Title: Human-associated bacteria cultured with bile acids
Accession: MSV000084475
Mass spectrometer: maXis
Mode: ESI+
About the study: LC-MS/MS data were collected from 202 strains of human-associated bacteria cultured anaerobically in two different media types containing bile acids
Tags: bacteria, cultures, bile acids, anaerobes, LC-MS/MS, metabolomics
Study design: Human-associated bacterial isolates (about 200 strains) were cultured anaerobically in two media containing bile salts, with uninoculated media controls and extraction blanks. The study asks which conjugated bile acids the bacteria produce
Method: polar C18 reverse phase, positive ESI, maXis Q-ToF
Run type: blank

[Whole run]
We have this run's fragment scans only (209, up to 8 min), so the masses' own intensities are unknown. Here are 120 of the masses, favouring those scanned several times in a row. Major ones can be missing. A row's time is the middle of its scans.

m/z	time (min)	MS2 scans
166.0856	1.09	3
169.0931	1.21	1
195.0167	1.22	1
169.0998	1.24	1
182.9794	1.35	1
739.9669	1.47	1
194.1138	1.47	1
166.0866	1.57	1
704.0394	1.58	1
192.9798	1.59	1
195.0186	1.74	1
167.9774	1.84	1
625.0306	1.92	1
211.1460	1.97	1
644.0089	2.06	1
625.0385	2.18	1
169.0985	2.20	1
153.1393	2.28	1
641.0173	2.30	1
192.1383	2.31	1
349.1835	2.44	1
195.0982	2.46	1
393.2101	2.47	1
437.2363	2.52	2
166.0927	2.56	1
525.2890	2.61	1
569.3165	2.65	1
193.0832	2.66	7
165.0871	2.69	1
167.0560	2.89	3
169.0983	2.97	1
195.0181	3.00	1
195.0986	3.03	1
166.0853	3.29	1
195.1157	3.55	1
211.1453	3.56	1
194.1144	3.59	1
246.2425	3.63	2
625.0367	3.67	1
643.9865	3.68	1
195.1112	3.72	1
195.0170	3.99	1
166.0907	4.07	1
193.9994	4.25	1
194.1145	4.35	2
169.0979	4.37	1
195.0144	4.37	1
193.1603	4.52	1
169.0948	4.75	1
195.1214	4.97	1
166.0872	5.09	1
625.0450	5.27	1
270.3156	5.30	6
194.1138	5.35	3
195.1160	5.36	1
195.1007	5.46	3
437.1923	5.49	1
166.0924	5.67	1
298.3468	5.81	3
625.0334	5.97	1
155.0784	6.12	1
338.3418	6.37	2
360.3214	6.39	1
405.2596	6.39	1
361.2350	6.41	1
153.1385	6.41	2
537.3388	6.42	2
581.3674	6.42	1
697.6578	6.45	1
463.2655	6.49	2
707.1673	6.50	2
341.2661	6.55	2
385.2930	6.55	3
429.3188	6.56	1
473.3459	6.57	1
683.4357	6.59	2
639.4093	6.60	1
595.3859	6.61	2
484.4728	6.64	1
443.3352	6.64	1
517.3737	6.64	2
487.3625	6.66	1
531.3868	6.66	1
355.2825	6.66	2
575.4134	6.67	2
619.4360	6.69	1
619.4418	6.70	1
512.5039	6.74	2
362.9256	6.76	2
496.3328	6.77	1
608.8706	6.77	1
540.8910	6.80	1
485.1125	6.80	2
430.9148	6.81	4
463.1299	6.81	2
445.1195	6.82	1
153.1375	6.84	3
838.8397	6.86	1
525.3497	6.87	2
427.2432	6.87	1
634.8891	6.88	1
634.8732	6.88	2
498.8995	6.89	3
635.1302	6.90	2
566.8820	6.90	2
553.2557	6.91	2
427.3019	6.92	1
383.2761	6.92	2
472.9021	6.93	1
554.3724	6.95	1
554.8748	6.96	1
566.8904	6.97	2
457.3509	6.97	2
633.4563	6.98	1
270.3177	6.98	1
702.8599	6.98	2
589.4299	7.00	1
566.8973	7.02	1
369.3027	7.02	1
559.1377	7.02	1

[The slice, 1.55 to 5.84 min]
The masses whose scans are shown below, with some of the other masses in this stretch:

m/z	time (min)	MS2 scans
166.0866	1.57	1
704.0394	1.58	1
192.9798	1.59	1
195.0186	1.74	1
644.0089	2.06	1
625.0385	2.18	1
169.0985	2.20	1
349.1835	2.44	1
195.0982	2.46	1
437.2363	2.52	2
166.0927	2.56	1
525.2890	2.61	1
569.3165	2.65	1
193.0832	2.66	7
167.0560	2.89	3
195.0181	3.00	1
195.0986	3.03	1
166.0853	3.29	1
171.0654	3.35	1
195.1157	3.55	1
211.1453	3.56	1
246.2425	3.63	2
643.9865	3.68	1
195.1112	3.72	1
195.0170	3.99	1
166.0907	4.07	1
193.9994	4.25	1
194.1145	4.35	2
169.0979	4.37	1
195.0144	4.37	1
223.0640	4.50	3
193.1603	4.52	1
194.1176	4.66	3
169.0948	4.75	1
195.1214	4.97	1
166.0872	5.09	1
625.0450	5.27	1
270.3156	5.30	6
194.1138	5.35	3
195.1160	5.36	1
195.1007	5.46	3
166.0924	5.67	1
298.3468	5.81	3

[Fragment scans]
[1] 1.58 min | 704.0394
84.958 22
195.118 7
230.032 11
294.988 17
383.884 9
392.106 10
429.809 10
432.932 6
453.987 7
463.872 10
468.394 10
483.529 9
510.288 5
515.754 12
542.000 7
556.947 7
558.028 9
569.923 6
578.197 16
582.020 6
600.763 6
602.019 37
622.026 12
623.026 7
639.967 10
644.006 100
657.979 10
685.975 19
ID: Ion C19H22ClF3N3O20+; neutral C19H21ClF3N3O20, RDBE 9; structure open.
Peaks:
230.032: C8H9ClN3O3+
569.923: C13H7ClF2NO20+ loss of C6H15FN2
644.006: C16H17ClF2N3O20+ loss of C3H5F

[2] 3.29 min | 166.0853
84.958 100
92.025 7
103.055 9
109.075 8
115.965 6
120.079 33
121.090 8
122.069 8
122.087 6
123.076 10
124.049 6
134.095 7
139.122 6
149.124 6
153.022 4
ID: Tentative composition C9H12NO2+. A better scan would help confirm this. Some main peaks are unassigned, so the spectrum may be mixed.

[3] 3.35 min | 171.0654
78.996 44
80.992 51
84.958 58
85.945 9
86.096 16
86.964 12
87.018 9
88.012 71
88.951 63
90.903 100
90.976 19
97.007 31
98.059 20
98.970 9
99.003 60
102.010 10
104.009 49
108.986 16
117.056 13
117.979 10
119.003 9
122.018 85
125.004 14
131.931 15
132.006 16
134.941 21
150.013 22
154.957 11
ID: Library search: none. No confident formula.

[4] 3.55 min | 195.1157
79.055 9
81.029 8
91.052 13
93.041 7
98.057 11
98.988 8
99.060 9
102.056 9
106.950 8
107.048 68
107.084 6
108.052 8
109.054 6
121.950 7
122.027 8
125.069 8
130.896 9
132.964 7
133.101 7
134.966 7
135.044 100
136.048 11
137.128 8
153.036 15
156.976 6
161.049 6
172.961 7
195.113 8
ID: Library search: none. No confident formula. By mass alone: 133.101 C10H13+, 79.055 C6H7+.

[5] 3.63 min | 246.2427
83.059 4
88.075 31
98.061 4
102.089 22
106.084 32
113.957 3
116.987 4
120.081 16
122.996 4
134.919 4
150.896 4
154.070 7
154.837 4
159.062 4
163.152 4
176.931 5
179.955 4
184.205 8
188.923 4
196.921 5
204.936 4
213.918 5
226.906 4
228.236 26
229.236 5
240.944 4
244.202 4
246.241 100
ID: Tentative composition C14H32NO2+.

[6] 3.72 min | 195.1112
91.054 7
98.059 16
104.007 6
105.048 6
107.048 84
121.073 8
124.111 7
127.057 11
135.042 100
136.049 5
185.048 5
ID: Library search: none. No confident formula. By mass alone: 124.111 C8H14N+, 91.054 C7H7+.

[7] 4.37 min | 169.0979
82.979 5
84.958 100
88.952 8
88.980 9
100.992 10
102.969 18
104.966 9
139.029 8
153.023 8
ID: Tentative composition C8H13N2O2+. A better scan would help confirm this. Some main peaks are unassigned, so the spectrum may be mixed.

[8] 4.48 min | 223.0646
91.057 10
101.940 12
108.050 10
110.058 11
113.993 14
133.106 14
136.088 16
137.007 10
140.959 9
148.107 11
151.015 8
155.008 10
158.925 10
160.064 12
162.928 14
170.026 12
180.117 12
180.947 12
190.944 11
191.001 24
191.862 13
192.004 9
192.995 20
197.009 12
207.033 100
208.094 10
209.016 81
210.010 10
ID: Tentative composition C9H19S3+. A better scan would help confirm this. Some main peaks are unassigned, so the spectrum may be mixed.

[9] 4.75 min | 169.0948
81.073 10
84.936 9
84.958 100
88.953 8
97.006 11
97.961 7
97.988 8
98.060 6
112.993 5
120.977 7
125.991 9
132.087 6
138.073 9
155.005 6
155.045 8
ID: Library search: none. No confident formula.

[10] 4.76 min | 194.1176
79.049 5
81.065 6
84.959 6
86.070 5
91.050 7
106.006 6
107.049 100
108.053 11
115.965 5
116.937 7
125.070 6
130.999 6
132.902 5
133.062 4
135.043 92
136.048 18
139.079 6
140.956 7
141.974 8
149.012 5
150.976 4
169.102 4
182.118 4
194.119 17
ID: The ion is C11H16NO2+. A better scan would help confirm this.
Peaks:
107.049: C7H7O+ loss of C4H9NO
135.043: C8H7O2+ loss of C3H9N
194.119: C11H16NO2+ (precursor)

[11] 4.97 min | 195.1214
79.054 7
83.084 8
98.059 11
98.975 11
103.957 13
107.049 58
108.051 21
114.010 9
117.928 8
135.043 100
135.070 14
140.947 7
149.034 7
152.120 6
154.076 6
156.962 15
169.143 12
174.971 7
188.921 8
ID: Tentative composition C11H16NO2+. What was isolated is the M+1 isotope of that ion.

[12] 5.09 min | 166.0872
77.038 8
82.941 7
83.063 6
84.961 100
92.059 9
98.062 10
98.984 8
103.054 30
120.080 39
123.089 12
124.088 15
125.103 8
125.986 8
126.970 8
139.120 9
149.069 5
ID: Tentative composition C9H12NO2+. A better scan would help confirm this. Some main peaks are unassigned, so the spectrum may be mixed.

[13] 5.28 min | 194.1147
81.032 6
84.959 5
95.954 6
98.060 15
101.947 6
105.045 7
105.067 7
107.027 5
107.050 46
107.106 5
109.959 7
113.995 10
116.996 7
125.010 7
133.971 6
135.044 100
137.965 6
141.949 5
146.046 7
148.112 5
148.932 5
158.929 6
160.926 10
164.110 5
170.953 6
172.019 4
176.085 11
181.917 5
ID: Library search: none. No confident formula.

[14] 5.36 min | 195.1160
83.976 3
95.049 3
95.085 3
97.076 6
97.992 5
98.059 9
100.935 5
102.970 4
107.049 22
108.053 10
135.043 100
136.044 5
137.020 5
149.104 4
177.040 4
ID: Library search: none. No confident formula.

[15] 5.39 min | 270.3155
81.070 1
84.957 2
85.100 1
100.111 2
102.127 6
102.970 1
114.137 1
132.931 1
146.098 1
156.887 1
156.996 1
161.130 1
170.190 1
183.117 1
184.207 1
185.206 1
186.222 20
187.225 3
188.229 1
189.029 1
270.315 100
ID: The ion is C18H40N+. Class: Organonitrogen compounds. A better scan would help confirm this.
Peaks:
100.111: C6H14N+ loss of C12H26
102.127: C6H16N+ loss of C12H24
184.207: C12H26N+ loss of C6H14
186.222: C12H28N+ loss of C6H12
270.315: C18H40N+ (precursor)

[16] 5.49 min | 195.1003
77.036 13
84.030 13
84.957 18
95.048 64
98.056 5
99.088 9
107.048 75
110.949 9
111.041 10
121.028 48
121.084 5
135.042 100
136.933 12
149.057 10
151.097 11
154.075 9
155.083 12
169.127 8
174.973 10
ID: The ion is C11H15O3+. A better scan would help confirm this.

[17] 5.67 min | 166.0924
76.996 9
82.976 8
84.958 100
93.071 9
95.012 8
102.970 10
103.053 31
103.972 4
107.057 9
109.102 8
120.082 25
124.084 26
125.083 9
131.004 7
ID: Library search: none. No confident formula.

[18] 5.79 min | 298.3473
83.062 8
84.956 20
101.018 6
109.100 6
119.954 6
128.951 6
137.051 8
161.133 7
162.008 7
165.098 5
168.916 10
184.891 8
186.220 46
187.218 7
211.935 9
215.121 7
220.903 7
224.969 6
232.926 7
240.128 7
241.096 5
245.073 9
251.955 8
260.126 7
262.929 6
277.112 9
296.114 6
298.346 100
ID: Tentative composition C20H44N+.

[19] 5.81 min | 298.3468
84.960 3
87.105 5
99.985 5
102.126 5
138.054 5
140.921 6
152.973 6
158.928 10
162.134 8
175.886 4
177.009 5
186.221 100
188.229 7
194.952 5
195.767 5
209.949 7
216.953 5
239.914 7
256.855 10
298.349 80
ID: The ion is C20H44N+. Class: Organonitrogen compounds.
Peaks:
186.221: C12H28N+ loss of C8H16
298.349: C20H44N+ (precursor)

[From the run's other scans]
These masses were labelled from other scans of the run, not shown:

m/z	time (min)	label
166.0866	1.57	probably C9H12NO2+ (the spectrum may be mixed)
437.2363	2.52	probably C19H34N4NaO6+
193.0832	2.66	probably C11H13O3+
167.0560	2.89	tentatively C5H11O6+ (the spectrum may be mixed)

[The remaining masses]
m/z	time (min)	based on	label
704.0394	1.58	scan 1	C19H22ClF3N3O20+
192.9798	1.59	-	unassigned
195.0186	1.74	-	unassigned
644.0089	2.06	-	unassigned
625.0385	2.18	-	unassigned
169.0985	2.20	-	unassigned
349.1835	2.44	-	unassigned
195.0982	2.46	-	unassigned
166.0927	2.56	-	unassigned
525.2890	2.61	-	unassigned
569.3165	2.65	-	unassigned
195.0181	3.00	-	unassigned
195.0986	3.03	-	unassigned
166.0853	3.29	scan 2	tentatively C9H12NO2+ (the spectrum may be mixed)
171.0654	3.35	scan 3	unassigned
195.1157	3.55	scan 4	unassigned
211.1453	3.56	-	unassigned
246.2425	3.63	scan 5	tentatively C14H32NO2+
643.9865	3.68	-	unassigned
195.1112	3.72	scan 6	unassigned
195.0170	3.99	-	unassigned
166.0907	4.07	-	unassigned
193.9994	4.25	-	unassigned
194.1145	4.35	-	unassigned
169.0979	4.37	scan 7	tentatively C8H13N2O2+ (the spectrum may be mixed)
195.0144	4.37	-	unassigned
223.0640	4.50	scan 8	tentatively C9H19S3+ (the spectrum may be mixed)
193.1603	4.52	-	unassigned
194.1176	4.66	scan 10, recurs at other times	probably C11H16NO2+ (perhaps background, or a peak's tail)
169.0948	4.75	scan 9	unassigned
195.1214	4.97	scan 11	perhaps an isotope peak of C11H16NO2+
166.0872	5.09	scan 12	tentatively C9H12NO2+ (the spectrum may be mixed)
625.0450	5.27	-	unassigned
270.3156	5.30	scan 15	probably C18H40N+
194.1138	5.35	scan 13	unassigned
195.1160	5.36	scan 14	unassigned
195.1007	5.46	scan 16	probably C11H15O3+
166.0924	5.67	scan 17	unassigned
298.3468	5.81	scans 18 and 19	tentatively C20H44N+